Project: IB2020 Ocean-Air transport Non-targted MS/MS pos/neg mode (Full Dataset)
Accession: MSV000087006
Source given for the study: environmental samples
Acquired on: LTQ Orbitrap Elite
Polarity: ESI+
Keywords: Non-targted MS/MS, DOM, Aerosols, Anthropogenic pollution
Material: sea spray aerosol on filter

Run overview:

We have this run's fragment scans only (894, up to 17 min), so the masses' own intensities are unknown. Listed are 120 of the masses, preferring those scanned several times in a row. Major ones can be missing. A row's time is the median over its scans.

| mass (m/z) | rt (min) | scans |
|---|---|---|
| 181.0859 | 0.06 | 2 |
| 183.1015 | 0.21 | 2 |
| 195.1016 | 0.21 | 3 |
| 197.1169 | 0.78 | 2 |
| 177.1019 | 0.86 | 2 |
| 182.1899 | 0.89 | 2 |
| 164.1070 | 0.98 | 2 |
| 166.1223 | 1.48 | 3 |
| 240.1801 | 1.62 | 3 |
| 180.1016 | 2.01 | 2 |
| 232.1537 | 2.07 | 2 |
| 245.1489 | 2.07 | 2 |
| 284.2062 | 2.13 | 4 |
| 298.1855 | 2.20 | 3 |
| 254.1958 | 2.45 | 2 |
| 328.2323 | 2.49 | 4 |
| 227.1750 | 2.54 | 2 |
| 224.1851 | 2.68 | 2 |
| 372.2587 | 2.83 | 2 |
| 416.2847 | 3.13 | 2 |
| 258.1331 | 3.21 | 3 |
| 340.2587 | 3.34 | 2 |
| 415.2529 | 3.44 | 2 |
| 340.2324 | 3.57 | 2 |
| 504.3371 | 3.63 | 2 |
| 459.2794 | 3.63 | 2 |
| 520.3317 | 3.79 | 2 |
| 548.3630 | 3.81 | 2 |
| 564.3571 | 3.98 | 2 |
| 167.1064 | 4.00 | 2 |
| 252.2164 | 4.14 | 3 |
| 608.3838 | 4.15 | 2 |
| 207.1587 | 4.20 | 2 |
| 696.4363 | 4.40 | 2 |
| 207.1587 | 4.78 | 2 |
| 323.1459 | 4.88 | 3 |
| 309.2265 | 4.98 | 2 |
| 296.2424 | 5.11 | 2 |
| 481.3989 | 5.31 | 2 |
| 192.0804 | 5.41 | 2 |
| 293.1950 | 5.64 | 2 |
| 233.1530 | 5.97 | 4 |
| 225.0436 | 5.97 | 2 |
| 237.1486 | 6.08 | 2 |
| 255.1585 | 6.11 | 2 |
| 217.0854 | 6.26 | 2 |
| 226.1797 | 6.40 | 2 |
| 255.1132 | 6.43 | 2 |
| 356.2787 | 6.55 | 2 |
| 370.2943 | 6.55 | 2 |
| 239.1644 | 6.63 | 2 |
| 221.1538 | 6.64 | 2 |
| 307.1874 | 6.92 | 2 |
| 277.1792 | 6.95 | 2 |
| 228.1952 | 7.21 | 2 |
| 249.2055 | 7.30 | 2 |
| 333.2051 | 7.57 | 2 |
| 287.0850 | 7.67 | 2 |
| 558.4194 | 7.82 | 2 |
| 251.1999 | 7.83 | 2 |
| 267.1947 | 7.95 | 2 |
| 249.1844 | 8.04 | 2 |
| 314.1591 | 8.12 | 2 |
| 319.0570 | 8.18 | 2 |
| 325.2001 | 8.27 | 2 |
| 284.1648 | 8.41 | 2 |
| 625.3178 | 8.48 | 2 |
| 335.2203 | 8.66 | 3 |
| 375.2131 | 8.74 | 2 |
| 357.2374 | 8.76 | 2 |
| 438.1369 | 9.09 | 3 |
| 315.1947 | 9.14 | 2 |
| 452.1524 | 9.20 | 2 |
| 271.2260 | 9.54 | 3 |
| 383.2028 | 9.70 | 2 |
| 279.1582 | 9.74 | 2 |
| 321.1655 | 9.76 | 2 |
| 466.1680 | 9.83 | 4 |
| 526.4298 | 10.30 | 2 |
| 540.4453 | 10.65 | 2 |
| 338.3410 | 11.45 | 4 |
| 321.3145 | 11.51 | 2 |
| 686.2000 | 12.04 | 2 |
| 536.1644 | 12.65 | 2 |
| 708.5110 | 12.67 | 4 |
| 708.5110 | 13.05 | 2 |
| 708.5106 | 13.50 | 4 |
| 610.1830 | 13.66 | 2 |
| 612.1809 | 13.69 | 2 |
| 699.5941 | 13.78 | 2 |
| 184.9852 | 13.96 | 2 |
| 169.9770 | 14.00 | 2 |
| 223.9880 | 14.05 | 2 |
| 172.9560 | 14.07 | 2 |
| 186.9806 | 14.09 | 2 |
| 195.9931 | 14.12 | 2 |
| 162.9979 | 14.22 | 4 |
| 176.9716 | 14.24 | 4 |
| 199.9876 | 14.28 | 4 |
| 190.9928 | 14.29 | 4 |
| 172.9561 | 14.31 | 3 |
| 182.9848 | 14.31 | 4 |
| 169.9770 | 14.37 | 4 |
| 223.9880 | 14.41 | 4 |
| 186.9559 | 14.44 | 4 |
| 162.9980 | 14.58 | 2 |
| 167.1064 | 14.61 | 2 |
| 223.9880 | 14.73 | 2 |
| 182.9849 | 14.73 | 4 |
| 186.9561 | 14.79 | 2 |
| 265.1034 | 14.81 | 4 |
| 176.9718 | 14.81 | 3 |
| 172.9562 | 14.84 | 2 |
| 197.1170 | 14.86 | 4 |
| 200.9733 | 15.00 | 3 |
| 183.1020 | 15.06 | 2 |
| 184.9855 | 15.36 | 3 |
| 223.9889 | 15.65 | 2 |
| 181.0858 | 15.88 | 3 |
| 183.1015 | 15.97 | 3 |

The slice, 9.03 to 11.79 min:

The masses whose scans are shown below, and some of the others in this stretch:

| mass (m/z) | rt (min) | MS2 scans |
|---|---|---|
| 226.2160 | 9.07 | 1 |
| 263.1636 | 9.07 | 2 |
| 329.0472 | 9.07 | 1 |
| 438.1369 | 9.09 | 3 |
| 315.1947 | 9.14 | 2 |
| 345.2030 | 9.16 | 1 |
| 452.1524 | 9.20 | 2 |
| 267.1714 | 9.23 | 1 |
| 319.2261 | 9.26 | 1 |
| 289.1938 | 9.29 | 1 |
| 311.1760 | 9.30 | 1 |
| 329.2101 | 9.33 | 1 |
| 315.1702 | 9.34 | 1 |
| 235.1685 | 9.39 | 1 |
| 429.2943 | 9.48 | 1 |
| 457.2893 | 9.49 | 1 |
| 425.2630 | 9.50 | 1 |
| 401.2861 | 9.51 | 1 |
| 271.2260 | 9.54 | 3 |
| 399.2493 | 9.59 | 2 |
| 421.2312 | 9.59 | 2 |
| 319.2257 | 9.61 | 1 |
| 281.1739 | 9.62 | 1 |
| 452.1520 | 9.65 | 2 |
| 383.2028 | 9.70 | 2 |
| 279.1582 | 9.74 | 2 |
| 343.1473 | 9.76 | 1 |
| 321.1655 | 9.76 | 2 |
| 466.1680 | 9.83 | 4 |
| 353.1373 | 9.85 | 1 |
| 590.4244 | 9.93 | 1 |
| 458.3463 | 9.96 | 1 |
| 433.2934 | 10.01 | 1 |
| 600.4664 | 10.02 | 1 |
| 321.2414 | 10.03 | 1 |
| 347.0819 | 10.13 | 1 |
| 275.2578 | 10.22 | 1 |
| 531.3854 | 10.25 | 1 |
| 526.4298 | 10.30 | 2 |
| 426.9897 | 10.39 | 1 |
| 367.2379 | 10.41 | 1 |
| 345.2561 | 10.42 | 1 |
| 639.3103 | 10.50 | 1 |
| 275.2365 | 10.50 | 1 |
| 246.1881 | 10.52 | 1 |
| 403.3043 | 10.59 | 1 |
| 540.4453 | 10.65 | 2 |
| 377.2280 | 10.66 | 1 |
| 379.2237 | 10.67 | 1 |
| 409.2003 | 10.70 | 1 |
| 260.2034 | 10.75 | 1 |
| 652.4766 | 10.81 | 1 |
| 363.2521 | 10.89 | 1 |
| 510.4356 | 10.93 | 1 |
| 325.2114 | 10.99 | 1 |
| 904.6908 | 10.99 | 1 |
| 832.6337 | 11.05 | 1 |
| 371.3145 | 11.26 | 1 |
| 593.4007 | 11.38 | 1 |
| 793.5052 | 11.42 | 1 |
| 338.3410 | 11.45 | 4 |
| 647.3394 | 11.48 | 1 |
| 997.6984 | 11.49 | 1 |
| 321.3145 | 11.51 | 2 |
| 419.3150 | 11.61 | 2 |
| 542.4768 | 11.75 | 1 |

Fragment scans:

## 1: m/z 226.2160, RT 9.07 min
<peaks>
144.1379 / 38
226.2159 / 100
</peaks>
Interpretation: Likely formula C14H27NO ([M+H]+, ion C14H28NO+).
Annotated peaks: 144.1379 C8H18NO+ | 226.2159 C14H28NO+ precursor

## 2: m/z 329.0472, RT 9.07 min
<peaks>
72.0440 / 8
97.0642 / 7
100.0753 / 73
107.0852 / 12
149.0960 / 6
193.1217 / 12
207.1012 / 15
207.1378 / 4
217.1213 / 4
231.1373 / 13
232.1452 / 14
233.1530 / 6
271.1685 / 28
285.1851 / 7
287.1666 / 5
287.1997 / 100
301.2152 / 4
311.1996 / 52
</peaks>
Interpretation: Low-mass fragments fit 107.0852 C8H11+, 100.0753 C5H10NO+, 97.0642 C6H9O+, 72.0440 C3H6NO+.

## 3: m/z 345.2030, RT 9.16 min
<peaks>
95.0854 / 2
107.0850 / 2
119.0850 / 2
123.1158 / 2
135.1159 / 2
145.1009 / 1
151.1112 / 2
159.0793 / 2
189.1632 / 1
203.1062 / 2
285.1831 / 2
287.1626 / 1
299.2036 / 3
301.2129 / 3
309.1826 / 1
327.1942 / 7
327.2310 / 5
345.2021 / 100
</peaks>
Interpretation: Best ion formula, uncertain: C19H30NaO4+.
Annotated peaks: 95.0854 C7H11+ | 107.0850 C8H11+ | 119.0850 C9H11+ | 123.1158 C9H15+ | 135.1159 C10H15+ | 145.1009 C11H13+ | 151.1112 C10H15O+ | 159.0793 C11H11O+ | 189.1632 C14H21+ | 203.1062 C13H15O2+ | 285.1831 C19H25O2+ | 301.2129 C18H30NaO2+ | 345.2021 C19H30NaO4+ precursor

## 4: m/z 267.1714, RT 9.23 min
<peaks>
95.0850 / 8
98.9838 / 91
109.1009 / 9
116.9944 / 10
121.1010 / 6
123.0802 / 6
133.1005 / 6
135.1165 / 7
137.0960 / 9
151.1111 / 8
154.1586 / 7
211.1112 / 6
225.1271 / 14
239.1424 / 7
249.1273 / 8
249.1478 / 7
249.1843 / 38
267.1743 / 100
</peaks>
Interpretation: Low-mass fragments fit 154.1586 C10H20N+, 151.1111 C10H15O+, 137.0960 C9H13O+, 135.1165 C10H15+, 133.1005 C10H13+, 123.0802 C8H11O+, 121.1010 C9H13+, 109.1009 C8H13+, 95.0850 C7H11+.

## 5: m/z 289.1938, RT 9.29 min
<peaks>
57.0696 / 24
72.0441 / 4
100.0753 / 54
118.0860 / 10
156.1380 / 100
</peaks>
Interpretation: Ranked ion formulas (unconfirmed): C14H29N2O2S+ 0.85. Top candidate: [M+H]+ of C14H28N2O2S. If C14H29N2O2S+: assigned product ions: 156.1380 C9H18NO+, 118.0860 C5H12NO2+, 100.0753 C5H10NO+, 57.0696 C4H9+.

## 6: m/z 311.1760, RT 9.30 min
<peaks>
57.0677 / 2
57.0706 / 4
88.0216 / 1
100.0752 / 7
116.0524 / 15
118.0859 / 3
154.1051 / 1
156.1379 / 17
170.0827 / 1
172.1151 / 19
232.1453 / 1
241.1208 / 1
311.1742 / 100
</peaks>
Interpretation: Low-mass fragments fit 156.1379 C9H18NO+, 118.0859 C5H12NO2+, 100.0752 C5H10NO+.

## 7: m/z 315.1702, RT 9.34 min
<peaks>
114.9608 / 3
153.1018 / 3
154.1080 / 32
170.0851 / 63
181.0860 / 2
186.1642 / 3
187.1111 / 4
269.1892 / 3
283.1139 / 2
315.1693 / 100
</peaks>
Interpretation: Low-mass fragments fit 154.1080 C6H12N5+, 153.1018 C8H13N2O+.

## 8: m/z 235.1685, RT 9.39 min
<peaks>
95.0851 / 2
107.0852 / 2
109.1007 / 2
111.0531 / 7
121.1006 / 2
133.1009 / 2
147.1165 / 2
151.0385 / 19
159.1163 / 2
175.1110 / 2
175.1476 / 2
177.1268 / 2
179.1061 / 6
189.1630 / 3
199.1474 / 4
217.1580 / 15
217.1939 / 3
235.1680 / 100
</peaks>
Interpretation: Likely formula C15H22O2 ([M+H]+, ion C15H23O2+).
Annotated peaks: 95.0851 C7H11+ | 107.0852 C8H11+ | 109.1007 C8H13+ | 121.1006 C9H13+ | 133.1009 C10H13+ | 147.1165 C11H15+ | 159.1163 C12H15+ | 175.1110 C12H15O+ | 175.1476 C13H19+ | 177.1268 C12H17O+ | 179.1061 C11H15O2+ | 189.1630 C14H21+ | 199.1474 C15H19+ | 217.1580 C15H21O+ | 235.1680 C15H23O2+ precursor
Ranked candidates for C15H22O2 [M+H]+: Valerenic acid, CC(=CC1CCC(C)C2CCC(C)=C12)C(=O)O: 49% | CC1CCC2C(C(=O)O)=CC3CC(C)(C)CC132: 4% | not listed: 47%

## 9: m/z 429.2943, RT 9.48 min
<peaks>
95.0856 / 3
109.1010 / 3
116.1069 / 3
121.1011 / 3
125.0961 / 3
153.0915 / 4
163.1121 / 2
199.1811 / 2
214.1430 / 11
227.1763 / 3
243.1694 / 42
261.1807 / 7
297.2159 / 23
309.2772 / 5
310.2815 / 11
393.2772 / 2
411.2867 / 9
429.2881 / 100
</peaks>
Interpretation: Ranked ion formulas (unconfirmed): C22H41N2O6+ 0.84. Top candidate: [M+H]+ of C22H40N2O6. If C22H41N2O6+: assigned product ions: 309.2772 C20H37O2+, 297.2159 C16H29N2O3+, 261.1807 C12H25N2O4+, 243.1694 C12H23N2O3+, 214.1430 C11H20NO3+, 163.1121 C11H15O+, 153.0915 C9H13O2+, 125.0961 C8H13O+, 121.1011 C9H13+, 116.1069 C6H14NO+, 109.1010 C8H13+, 95.0856 C7H11+.

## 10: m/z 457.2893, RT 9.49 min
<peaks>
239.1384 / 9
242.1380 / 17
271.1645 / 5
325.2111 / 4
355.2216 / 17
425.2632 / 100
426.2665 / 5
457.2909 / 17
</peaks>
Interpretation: Best ion formula, uncertain: C23H41N2O7+.
Annotated peaks: 239.1384 C12H19N2O3+ | 242.1380 C12H20NO4+ | 271.1645 C13H23N2O4+ | 325.2111 C17H29N2O4+ | 355.2216 C18H31N2O5+ | 425.2632 C22H37N2O6+ | 457.2909 C23H41N2O7+ precursor

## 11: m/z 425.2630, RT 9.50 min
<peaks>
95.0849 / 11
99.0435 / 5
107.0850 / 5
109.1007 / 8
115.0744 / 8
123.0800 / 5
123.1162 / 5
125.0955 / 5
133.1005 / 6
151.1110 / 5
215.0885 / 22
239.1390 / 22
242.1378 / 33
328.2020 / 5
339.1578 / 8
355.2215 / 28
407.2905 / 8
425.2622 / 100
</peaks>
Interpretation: Low-mass fragments fit 151.1110 C10H15O+, 133.1005 C10H13+, 125.0955 C8H13O+, 123.1162 C9H15+, 123.0800 C8H11O+, 109.1007 C8H13+, 107.0850 C8H11+, 99.0435 C5H7O2+, 95.0849 C7H11+.

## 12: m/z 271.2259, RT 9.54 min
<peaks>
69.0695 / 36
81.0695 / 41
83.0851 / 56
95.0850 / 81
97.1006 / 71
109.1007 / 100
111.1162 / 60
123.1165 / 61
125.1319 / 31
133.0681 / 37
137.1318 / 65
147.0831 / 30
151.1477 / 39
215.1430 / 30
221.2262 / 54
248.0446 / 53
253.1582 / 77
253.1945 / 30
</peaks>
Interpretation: Best ion formula, uncertain: C16H31O3+.
Annotated peaks: 69.0695 C5H9+ | 81.0695 C6H9+ | 83.0851 C6H11+ | 95.0850 C7H11+ | 97.1006 C7H13+ | 109.1007 C8H13+ | 111.1162 C8H15+ | 123.1165 C9H15+ | 125.1319 C9H17+ | 137.1318 C10H17+ | 151.1477 C11H19+

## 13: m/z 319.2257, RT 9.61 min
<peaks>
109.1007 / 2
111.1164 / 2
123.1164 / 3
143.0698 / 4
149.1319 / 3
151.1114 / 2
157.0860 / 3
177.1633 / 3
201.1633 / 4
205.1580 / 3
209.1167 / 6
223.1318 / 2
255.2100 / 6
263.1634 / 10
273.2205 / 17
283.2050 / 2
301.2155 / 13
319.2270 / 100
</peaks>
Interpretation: Likely formula C20H30O3 ([M+H]+, ion C20H31O3+).
Annotated peaks: 109.1007 C8H13+ | 111.1164 C8H15+ | 123.1164 C9H15+ | 143.0698 C7H11O3+ | 149.1319 C11H17+ | 151.1114 C10H15O+ | 157.0860 C8H13O3+ | 177.1633 C13H21+ | 201.1633 C15H21+ | 205.1580 C14H21O+ | 209.1167 C12H17O3+ | 223.1318 C13H19O3+ | 255.2100 C19H27+ | 263.1634 C16H23O3+ | 273.2205 C19H29O+ | 283.2050 C20H27O+ | 301.2155 C20H29O2+ | 319.2270 C20H31O3+ precursor
Ranked candidates for C20H30O3 [M+H]+: Steviol, C=C1CC23CCC4C(C)(C(=O)O)CCCC4(C)C2CCC1(O)C3: 17% | C=C1C=CC2C(C)(C)CCCC2(C)C12CCC(C)(CC(=O)O)O2: 13% | not listed: 70%

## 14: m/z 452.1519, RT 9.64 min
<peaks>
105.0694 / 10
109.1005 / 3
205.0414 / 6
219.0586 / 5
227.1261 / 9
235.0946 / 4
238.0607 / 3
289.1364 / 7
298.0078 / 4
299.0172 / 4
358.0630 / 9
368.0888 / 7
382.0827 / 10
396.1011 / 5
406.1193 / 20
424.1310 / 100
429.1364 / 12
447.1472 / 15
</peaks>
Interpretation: Low-mass fragments fit 105.0694 C8H9+.

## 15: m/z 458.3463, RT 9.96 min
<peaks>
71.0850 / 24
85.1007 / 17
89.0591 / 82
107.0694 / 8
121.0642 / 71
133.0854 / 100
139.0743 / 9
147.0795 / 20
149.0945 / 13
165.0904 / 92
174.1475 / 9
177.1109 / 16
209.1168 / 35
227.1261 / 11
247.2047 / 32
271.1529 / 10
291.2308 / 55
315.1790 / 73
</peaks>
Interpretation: The ion is C25H48NO6+. Likely class: Benzene and substituted derivatives.
Annotated peaks: 71.0850 C5H11+ | 85.1007 C6H13+ | 107.0694 C4H11O3+ | 121.0642 C8H9O+ | 139.0743 C8H11O2+ | 147.0795 C10H11O+ | 165.0904 C10H13O2+ | 174.1475 C9H20NO2+ | 209.1168 C12H17O3+ | 227.1261 C12H19O4+ | 247.2047 C17H27O+ | 271.1529 C14H23O5+ | 315.1790 C16H27O6+

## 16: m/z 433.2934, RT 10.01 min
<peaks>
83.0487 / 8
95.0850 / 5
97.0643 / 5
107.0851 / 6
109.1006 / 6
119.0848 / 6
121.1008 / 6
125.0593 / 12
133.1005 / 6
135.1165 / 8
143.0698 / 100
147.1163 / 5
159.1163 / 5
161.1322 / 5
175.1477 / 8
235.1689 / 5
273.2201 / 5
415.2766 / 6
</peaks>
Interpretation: The ion is C26H41O5+.
Annotated peaks: 83.0487 C5H7O+ | 95.0850 C7H11+ | 97.0643 C6H9O+ | 107.0851 C8H11+ | 109.1006 C8H13+ | 119.0848 C9H11+ | 121.1008 C9H13+ | 125.0593 C7H9O2+ | 133.1005 C10H13+ | 135.1165 C10H15+ | 143.0698 C7H11O3+ | 147.1163 C11H15+ | 159.1163 C12H15+ | 161.1322 C12H17+ | 175.1477 C13H19+ | 235.1689 C15H23O2+ | 273.2201 C19H29O+

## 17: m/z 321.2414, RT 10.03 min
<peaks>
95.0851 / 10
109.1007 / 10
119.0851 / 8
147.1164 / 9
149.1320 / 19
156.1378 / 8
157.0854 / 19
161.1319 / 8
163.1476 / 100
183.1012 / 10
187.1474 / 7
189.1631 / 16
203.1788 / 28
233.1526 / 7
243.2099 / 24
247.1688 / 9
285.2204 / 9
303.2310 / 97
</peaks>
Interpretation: Likely formula C20H32O3 ([M+H]+, ion C20H33O3+). Likely class: Prenol lipids.
Annotated peaks: 95.0851 C7H11+ | 109.1007 C8H13+ | 119.0851 C9H11+ | 147.1164 C11H15+ | 149.1320 C11H17+ | 157.0854 C8H13O3+ | 161.1319 C12H17+ | 163.1476 C12H19+ | 183.1012 C10H15O3+ | 187.1474 C14H19+ | 189.1631 C14H21+ | 203.1788 C15H23+ | 233.1526 C15H21O2+ | 243.2099 C18H27+ | 247.1688 C16H23O2+ | 285.2204 C20H29O+ | 303.2310 C20H31O2+
Ranked candidates for C20H32O3 [M+H]+: Grindelic acid, CC1=CCC2C(C)(C)CCCC2(C)C12CCC(C)(CC(=O)O)O2: 39% | not listed: 61%

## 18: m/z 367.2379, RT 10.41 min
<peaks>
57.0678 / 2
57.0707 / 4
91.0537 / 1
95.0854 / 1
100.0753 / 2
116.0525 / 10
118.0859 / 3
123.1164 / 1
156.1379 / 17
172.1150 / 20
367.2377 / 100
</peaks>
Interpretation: Low-mass fragments fit 156.1379 C9H18NO+, 118.0859 C5H12NO2+, 100.0753 C5H10NO+, 91.0537 C7H7+.

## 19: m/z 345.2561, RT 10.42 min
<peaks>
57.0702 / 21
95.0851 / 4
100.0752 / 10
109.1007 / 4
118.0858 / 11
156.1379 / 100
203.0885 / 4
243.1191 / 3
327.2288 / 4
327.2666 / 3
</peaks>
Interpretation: Low-mass fragments fit 156.1379 C9H18NO+, 118.0858 C5H12NO2+, 100.0752 C5H10NO+, 57.0702 C4H9+. Ranked ion formulas (unconfirmed): C18H37N2O2S+ 0.12.

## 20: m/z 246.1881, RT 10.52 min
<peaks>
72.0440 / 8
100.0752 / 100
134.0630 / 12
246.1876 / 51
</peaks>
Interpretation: Best ion formula, uncertain: C13H28NOS+.
Annotated peaks: 72.0440 C3H6NO+ | 100.0752 C5H10NO+ | 134.0630 C5H12NOS+ | 246.1876 C13H28NOS+ precursor
Ranked candidates for C13H27NOS [M+H]+: S-octyl N,N-diethylcarbamothioate, CCCCCCCCSC(=O)N(CC)CC: 49% | not listed: 51%

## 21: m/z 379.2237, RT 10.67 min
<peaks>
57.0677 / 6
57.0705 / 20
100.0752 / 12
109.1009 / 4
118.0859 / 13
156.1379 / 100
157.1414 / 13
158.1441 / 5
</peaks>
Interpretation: Best ion formula, uncertain: C23H32NaO3+. Another ion of the same compound would help confirm this. Much of the strong signal is not assigned to this ion.

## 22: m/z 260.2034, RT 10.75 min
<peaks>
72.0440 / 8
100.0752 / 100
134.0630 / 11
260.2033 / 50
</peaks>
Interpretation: Ranked ion formulas (unconfirmed): C14H30NOS+ 0.88. Top candidate: [M+H]+ of C14H29NOS. If C14H30NOS+: fragment formulas: 134.0630 C5H12NOS+, 100.0752 C5H10NO+, 72.0440 C3H6NO+.

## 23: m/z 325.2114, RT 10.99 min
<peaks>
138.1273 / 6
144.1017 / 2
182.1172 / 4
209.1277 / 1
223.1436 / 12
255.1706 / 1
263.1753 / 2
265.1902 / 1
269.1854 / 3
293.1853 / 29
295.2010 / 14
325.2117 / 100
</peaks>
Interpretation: Likely formula C17H28N2O4 ([M+H]+, ion C17H29N2O4+).
Annotated peaks: 138.1273 C9H16N+ | 144.1017 C7H14NO2+ | 182.1172 C10H16NO2+ | 209.1277 C11H17N2O2+ | 223.1436 C12H19N2O2+ | 263.1753 C15H23N2O2+ | 269.1854 C14H25N2O3+ | 293.1853 C16H25N2O3+ | 295.2010 C16H27N2O3+ | 325.2117 C17H29N2O4+ precursor

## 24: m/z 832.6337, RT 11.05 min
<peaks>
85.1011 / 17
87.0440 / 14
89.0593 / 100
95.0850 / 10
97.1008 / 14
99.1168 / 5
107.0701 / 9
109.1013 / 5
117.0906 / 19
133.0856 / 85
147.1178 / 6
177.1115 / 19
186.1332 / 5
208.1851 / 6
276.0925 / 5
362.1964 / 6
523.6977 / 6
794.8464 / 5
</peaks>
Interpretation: Likely formula C42H86O14 ([M+NH4]+, ion C42H90NO14+). Likely class: Organooxygen compounds.
Annotated peaks: 85.1011 C6H13+ | 87.0440 C4H7O2+ | 89.0593 C4H9O2+ | 95.0850 C7H11+ | 97.1008 C7H13+ | 99.1168 C7H15+ | 107.0701 C4H11O3+ | 109.1013 C8H13+ | 117.0906 C6H13O2+ | 133.0856 C6H13O3+ | 177.1115 C8H17O4+

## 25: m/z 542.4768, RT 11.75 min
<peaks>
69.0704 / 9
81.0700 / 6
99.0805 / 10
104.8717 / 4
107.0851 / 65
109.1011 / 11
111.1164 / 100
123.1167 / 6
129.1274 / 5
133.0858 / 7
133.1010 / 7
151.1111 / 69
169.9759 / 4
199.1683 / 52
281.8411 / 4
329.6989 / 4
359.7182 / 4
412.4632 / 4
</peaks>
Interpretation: Level 4: C32H60O5 | [M+NH4]+.
Annotated peaks: 69.0704 C5H9+ | 81.0700 C6H9+ | 99.0805 C6H11O+ | 107.0851 C8H11+ | 109.1011 C8H13+ | 111.1164 C8H15+ | 123.1167 C9H15+ | 129.1274 C8H17O+ | 133.1010 C10H13+ | 151.1111 C10H15O+ | 199.1683 C12H23O2+

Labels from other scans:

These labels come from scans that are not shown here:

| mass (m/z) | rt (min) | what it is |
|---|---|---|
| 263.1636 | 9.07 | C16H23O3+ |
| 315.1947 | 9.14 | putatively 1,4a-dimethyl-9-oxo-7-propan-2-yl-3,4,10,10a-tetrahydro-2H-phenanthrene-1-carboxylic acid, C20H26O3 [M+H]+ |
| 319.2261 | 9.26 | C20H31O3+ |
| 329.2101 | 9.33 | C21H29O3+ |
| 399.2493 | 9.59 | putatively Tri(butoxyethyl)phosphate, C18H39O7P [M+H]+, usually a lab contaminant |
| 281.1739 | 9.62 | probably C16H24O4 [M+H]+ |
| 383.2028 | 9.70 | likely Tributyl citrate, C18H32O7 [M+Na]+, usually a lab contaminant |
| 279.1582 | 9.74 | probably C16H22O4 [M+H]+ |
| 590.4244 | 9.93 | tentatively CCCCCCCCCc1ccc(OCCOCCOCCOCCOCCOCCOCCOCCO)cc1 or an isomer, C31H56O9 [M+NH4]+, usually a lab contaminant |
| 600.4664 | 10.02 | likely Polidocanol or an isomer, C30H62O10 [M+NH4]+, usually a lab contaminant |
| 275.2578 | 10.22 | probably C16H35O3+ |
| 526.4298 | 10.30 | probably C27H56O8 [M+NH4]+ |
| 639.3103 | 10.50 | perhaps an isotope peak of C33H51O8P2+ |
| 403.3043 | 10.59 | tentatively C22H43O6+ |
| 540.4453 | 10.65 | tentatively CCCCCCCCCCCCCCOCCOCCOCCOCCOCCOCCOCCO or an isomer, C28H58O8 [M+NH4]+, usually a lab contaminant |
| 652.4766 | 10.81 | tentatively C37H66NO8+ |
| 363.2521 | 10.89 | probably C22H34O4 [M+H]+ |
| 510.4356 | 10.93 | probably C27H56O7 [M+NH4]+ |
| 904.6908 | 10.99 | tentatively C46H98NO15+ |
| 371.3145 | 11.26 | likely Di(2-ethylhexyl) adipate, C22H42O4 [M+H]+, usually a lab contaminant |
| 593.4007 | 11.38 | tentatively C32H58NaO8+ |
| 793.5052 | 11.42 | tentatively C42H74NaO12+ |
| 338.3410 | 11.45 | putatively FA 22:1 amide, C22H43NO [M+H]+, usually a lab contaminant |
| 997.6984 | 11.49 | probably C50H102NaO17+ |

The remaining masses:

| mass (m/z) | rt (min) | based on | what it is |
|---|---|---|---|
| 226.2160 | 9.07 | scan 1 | probably C14H27NO [M+H]+ |
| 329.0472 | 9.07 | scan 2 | not assigned |
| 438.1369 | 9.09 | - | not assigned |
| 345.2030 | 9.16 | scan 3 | tentatively C19H30NaO4+ |
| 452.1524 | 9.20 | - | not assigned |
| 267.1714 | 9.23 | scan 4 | not assigned |
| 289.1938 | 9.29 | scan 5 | not assigned |
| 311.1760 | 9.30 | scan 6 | not assigned |
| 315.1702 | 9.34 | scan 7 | not assigned |
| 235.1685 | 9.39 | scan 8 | probably C15H22O2 [M+H]+ |
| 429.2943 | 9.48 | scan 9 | not assigned |
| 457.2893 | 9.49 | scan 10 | tentatively C23H41N2O7+ |
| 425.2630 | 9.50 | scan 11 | not assigned |
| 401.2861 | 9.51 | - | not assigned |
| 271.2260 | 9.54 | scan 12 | tentatively C16H31O3+ |
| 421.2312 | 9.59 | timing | probably [M+Na]+ of the molecule that gives 399.2493 (putatively Tri(butoxyethyl)phosphate), usually a lab contaminant |
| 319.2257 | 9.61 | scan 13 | probably C20H30O3 [M+H]+ |
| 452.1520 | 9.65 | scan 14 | not assigned |
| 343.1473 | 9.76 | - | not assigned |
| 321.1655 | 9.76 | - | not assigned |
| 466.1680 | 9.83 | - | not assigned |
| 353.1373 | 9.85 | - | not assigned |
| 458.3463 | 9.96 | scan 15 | C25H48NO6+ |
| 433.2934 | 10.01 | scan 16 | C26H41O5+ |
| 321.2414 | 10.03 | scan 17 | probably C20H32O3 [M+H]+ |
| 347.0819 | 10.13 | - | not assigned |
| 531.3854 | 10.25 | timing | probably [M+Na]+ of the molecule that gives 526.4298 (C27H56O8) |
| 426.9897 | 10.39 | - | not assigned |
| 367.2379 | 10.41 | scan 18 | not assigned |
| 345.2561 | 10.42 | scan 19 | not assigned |
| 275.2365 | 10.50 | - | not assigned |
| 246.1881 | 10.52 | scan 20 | tentatively C13H28NOS+ |
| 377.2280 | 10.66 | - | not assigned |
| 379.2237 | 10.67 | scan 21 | tentatively C23H32NaO3+ (the spectrum may be mixed) |
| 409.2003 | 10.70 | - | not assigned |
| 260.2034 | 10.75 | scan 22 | not assigned |
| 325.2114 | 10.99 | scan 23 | probably C17H28N2O4 [M+H]+ |
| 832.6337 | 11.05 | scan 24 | probably C42H86O14 [M+NH4]+ |
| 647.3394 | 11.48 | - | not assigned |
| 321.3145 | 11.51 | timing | probably [M+H-NH3]+ of the molecule that gives 338.3410 (putatively FA 22:1 amide), usually a lab contaminant |
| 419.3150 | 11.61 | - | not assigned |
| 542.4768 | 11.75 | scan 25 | probably C32H60O5 [M+NH4]+ |

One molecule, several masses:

- At 9.59 min, 2 masses probably come from one molecule, putatively Tri(butoxyethyl)phosphate (C18H39O7P), usually a lab contaminant: 399.2493 [M+H]+ and 421.2312 [M+Na]+.
- At 10.30 min, 2 masses probably come from one molecule, C27H56O8: 526.4298 [M+NH4]+ and 531.3854 [M+Na]+.
- At 11.45 min, 2 masses probably come from one molecule, putatively FA 22:1 amide (C22H43NO), usually a lab contaminant: 338.3410 [M+H]+ and 321.3145 [M+H-NH3]+.